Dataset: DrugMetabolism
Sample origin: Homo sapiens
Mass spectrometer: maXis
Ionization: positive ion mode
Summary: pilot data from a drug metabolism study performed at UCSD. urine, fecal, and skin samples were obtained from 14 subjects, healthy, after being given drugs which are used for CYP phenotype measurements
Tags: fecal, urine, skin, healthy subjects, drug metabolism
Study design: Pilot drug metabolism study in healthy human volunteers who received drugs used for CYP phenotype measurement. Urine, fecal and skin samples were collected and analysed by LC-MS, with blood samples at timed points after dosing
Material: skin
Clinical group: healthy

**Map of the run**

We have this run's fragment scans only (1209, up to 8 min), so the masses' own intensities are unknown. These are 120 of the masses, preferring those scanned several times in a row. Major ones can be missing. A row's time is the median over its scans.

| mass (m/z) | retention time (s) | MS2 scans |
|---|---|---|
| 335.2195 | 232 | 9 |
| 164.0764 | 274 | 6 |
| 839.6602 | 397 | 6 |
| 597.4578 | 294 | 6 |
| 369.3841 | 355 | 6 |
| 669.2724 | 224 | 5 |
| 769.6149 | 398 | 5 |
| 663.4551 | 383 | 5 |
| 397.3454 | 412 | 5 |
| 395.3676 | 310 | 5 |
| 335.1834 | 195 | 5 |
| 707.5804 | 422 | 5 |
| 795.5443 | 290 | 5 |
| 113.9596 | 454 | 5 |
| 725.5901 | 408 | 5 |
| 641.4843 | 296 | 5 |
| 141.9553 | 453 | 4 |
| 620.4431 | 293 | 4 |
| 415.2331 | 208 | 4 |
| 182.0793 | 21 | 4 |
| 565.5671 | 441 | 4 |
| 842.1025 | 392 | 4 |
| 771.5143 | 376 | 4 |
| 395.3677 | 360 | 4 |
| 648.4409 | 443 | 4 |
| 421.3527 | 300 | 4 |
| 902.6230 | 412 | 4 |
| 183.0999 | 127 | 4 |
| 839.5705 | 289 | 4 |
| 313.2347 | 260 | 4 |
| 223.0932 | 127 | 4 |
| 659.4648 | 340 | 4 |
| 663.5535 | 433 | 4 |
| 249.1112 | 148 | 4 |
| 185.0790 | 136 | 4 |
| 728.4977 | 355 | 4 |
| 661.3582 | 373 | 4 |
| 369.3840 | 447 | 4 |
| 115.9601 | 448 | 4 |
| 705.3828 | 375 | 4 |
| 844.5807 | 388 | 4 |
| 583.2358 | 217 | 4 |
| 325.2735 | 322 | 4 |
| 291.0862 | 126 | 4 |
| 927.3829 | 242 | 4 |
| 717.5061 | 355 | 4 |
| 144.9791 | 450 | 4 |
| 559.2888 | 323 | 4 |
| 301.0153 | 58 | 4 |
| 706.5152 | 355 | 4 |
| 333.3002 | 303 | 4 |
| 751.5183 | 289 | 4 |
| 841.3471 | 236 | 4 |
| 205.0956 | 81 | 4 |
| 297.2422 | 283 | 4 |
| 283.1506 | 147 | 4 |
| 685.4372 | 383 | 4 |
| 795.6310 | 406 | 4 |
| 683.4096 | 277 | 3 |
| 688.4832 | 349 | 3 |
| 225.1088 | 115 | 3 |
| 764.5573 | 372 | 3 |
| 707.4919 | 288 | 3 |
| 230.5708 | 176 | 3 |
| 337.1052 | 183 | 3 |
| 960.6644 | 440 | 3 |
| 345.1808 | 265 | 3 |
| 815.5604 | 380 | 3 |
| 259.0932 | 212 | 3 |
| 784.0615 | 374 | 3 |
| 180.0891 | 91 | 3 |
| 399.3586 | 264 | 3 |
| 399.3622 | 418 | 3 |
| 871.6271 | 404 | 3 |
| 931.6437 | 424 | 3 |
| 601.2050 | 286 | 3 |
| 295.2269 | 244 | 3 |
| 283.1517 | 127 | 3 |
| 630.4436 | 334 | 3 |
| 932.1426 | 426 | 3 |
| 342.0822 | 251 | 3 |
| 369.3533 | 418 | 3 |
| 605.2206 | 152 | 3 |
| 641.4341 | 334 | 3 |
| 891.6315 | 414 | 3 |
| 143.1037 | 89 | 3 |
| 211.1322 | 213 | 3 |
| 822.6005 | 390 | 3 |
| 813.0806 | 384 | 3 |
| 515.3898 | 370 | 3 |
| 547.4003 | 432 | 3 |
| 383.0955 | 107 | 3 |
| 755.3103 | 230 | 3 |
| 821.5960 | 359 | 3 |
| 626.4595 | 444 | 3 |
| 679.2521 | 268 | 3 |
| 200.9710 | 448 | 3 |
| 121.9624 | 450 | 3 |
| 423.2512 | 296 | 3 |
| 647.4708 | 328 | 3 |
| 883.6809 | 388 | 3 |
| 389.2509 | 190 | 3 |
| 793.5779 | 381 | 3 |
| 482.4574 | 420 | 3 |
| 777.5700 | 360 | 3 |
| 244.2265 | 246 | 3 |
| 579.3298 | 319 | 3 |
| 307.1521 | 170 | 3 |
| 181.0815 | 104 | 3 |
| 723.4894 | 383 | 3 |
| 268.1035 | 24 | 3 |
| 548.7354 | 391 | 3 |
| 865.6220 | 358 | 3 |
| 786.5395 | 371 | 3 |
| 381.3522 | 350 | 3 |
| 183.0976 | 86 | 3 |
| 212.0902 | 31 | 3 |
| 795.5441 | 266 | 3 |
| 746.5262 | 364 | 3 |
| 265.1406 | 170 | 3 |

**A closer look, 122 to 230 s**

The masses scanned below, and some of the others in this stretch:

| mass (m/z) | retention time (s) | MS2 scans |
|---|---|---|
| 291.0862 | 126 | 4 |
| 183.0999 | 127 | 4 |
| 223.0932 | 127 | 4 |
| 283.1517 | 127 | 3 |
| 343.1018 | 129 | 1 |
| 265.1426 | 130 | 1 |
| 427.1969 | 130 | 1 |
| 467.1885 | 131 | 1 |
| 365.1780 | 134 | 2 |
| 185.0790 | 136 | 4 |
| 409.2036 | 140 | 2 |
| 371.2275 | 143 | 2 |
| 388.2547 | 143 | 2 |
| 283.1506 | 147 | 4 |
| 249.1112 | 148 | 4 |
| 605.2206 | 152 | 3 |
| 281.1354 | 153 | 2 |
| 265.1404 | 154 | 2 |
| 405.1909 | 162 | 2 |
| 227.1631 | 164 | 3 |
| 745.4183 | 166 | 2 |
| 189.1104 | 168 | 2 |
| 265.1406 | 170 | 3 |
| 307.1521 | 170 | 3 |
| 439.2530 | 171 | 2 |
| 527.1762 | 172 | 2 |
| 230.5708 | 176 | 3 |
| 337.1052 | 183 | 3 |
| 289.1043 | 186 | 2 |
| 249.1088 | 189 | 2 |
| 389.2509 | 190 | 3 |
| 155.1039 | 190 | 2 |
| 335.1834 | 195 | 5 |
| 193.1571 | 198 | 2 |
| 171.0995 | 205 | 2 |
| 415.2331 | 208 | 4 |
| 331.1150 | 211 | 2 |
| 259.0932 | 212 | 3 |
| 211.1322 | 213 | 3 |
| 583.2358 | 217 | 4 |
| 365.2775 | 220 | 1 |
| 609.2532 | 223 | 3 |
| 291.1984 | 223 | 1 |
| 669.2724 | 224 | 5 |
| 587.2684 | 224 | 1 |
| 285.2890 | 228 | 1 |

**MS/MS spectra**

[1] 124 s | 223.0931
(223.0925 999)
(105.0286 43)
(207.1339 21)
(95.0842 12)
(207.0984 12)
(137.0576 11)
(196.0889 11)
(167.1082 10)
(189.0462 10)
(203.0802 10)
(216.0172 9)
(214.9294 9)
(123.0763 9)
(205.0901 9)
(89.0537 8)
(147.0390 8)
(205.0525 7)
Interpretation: Ion formula probably C10H16NaO4+. This scan alone may not settle the call.

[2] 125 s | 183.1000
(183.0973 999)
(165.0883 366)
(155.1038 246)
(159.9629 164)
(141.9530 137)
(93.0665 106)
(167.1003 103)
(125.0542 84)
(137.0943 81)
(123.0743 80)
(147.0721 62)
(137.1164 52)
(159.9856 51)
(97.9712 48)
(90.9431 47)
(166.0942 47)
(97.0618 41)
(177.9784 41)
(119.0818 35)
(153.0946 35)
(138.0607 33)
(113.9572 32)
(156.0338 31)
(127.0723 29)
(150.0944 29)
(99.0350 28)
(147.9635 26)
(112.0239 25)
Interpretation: Neutral losses: H2O to 165.0883, CO to 155.1038, CH2O2 to 137.0943. Formula: undetermined. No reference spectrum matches.

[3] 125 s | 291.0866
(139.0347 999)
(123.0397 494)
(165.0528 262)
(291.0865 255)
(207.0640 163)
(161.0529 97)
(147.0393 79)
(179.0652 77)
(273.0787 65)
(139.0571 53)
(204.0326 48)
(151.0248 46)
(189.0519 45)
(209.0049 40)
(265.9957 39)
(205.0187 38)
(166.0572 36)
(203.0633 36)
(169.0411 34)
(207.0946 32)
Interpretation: The ion is C15H15O6+. This scan alone may not settle the call. Some main peaks are unassigned, so the spectrum may be mixed.

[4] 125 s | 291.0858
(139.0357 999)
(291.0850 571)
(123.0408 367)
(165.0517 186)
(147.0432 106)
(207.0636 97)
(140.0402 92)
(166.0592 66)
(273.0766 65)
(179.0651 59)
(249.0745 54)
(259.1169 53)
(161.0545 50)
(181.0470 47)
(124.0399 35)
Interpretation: The ion is C15H15O6+. This scan alone may not settle the call. Some main peaks are unassigned, so the spectrum may be mixed.

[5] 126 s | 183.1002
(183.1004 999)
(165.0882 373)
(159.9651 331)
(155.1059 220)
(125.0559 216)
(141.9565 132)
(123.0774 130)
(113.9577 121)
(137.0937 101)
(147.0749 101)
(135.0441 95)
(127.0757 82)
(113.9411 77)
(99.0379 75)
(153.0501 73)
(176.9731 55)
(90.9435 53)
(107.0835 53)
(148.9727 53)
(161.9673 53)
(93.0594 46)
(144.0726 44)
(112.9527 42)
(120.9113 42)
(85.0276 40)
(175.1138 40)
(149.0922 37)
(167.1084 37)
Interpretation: The ion is C10H15O3+. This scan alone may not settle the call.

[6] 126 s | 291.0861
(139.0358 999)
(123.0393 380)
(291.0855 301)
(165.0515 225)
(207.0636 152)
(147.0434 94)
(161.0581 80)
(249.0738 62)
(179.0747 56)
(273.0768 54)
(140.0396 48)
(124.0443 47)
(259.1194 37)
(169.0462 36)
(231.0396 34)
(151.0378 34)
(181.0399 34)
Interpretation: The ion is C15H15O6+. This scan alone may not settle the call. Some main peaks are unassigned, so the spectrum may be mixed.

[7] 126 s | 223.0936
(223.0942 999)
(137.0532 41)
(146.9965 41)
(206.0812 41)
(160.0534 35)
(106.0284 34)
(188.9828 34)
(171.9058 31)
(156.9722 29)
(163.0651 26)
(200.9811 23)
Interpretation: Ion formula probably C10H16NaO4+. This scan alone may not settle the call.

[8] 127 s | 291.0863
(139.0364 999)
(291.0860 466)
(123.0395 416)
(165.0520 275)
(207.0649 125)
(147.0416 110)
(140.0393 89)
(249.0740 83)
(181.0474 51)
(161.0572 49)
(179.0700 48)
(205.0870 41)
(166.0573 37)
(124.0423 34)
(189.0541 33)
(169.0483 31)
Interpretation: The ion is C15H15O6+. This scan alone may not settle the call. Some main peaks are unassigned, so the spectrum may be mixed.

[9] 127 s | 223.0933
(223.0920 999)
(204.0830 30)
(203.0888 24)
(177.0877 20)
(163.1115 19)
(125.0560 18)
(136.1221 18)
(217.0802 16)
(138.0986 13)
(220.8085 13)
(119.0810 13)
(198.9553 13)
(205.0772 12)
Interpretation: The ion is C10H16NaO4+. This scan alone may not settle the call.

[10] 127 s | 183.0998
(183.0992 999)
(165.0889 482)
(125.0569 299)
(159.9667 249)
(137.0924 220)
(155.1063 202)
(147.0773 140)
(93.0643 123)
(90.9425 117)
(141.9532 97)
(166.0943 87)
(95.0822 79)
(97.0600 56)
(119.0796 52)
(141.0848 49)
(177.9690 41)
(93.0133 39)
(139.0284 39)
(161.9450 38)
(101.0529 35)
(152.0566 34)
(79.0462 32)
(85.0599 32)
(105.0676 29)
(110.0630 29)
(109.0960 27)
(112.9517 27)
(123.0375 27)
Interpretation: The ion is C10H15O3+. This scan alone may not settle the call.

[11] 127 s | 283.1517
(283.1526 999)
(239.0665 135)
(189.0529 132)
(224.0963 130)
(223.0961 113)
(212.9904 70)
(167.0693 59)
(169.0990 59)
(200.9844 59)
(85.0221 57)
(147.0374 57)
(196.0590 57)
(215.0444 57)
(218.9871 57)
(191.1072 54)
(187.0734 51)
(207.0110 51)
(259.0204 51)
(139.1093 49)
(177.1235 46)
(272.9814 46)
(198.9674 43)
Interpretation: Ion formula probably C15H23O5+. This scan alone may not settle the call.

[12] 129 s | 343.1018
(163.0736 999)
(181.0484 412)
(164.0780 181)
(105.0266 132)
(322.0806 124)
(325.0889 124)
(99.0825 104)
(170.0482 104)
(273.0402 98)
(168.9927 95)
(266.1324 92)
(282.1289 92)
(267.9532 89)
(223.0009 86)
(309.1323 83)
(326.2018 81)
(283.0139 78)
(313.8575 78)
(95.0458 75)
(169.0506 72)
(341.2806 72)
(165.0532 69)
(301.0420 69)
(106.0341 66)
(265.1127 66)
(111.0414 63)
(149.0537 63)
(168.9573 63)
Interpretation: Likely formula C15H20O10 ([M+H-H2O]+, ion C15H19O9+). This scan alone may not settle the call.
Structure candidates for C15H20O10 [M+H-H2O]+, most likely first: COc1cc(C(=O)OCC2OC(O)C(O)C(O)C2O)cc(OC)c1O (0.42); Benzoic acid + 1O, 2MeO, O-Hex, COc1cc(C(=O)OC2OC(CO)C(O)C(O)C2O)cc(OC)c1O (0.08); COc1cc(C(=O)OC2C(O)OC(CO)C(O)C2O)cc(OC)c1O (0.04); COc1cc(C(=O)OCC(O)C(O)C(O)C(O)C=O)cc(OC)c1O (in silico) (0.03); something else (0.43)
Peak formulas, by exact mass: m/z 325.0889 C15H17O8+; m/z 273.0402 C14H9O6+; m/z 181.0484 C9H9O4+; m/z 169.0506 C8H9O4+; m/z 165.0532 C9H9O3+; m/z 163.0736 C10H11O2+

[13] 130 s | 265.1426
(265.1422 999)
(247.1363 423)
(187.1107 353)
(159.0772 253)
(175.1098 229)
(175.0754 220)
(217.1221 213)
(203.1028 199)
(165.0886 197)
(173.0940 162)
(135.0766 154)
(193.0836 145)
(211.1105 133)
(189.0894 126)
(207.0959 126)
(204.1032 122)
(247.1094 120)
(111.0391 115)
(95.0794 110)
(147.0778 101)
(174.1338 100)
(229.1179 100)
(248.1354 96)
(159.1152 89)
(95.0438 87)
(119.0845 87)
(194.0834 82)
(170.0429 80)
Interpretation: Likely formula C15H20O4 ([M+H]+, ion C15H21O4+).

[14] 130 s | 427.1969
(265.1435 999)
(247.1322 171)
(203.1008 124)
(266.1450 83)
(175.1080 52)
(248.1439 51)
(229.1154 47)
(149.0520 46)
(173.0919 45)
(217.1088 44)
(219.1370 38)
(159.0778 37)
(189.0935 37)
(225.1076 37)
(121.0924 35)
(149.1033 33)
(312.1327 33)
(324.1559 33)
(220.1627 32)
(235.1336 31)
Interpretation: Ion formula probably C21H31O9+. This scan alone may not settle the call.
Peak formulas, by exact mass: m/z 265.1435 C15H21O4+; m/z 247.1322 C15H19O3+

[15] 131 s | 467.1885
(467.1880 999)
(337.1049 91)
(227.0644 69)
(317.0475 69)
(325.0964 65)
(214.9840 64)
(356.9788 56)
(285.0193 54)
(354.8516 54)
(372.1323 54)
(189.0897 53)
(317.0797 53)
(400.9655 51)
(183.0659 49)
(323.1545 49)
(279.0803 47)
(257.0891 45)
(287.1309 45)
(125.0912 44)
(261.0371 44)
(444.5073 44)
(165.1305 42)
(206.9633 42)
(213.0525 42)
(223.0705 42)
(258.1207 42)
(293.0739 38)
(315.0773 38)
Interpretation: Ion formula probably C21H32NaO10+. This ion alone may not settle the call.

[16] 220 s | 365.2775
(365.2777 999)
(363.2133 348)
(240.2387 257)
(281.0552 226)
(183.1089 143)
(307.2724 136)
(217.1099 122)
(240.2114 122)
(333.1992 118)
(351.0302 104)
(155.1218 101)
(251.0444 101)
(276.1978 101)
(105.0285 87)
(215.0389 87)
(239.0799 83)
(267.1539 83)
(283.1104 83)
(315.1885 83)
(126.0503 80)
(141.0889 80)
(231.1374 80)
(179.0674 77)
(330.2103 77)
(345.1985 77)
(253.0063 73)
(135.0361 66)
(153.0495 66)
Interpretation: Ion formula probably C19H38N2NaO3+. This scan alone may not settle the call.

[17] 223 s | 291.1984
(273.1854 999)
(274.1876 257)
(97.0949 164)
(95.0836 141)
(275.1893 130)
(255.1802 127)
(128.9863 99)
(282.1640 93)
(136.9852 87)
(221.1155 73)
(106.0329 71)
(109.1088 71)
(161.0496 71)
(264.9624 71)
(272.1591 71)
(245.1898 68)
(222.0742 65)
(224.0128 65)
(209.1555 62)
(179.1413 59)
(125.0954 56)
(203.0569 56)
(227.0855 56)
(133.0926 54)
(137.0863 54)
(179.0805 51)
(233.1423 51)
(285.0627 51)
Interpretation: Neutral losses: H2O to 273.1854. Candidate ion formulas, none certain: C15H31O3S+ 0.13. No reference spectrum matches.

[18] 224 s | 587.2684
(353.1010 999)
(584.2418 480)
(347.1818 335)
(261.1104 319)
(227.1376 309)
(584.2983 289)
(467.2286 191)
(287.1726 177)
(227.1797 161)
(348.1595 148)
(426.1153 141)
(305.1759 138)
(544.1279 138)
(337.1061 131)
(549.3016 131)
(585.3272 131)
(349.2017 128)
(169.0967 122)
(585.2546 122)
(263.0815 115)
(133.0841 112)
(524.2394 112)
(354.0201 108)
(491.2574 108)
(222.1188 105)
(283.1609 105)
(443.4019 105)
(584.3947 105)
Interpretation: Ion formula probably C28H43O13+. This ion alone may not settle the call.

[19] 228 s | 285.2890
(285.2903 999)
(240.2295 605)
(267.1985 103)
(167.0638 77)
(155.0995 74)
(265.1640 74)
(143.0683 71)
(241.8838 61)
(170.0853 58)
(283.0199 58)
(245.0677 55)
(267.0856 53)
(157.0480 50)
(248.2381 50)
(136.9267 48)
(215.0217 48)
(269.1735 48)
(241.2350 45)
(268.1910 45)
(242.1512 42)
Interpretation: Likely formula C17H36N2O ([M+H]+, ion C17H37N2O+). This scan alone may not settle the call.
Peak formulas, by exact mass: m/z 285.2903 C17H37N2O+ (precursor); m/z 240.2295 C15H30NO+

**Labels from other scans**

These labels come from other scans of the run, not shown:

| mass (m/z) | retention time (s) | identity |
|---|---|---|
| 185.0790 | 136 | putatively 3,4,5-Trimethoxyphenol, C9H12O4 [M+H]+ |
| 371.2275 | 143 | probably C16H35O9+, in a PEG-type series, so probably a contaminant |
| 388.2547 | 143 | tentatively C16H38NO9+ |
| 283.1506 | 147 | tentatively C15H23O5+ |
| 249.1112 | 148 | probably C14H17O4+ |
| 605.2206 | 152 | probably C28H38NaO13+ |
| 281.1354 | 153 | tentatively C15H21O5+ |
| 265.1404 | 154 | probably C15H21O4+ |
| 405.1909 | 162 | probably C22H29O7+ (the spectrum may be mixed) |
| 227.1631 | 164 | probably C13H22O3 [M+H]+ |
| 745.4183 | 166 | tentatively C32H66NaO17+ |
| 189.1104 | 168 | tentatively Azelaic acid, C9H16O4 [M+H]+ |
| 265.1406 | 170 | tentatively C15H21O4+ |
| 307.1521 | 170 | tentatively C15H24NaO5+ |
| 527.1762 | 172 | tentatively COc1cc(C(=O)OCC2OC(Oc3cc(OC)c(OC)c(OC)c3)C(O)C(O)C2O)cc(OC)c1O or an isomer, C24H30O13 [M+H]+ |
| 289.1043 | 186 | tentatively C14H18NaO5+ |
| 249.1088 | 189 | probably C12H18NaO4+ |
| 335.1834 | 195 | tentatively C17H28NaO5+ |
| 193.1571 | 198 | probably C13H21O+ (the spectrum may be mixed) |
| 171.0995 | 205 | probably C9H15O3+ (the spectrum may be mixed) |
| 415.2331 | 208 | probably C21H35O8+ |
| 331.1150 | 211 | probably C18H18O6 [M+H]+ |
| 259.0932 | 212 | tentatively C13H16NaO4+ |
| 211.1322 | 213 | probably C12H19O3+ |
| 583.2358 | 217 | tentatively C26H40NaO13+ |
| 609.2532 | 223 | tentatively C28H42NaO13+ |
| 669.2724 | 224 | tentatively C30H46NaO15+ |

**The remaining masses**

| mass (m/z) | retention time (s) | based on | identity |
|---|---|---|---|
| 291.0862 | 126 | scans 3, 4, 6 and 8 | probably C15H15O6+ (the spectrum may be mixed) |
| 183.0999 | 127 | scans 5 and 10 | probably C10H15O3+ |
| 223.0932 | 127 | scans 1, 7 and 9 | tentatively C10H16NaO4+ |
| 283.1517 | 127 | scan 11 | tentatively C15H23O5+ |
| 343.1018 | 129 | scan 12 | probably C15H20O10 [M+H-H2O]+ |
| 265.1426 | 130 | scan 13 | probably C15H20O4 [M+H]+ |
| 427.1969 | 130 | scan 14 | tentatively C21H31O9+ |
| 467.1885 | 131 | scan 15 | tentatively C21H32NaO10+ |
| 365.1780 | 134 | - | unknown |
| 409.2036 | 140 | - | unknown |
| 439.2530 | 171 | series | probably a PEG-type polymer or detergent, in a series with steps of C2H4O |
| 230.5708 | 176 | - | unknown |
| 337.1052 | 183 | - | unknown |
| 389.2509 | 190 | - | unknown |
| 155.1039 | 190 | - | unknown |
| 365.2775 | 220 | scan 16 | tentatively C19H38N2NaO3+ |
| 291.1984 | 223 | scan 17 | unknown |
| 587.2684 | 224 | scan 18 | tentatively C28H43O13+ |
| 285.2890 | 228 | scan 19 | probably C17H36N2O [M+H]+ |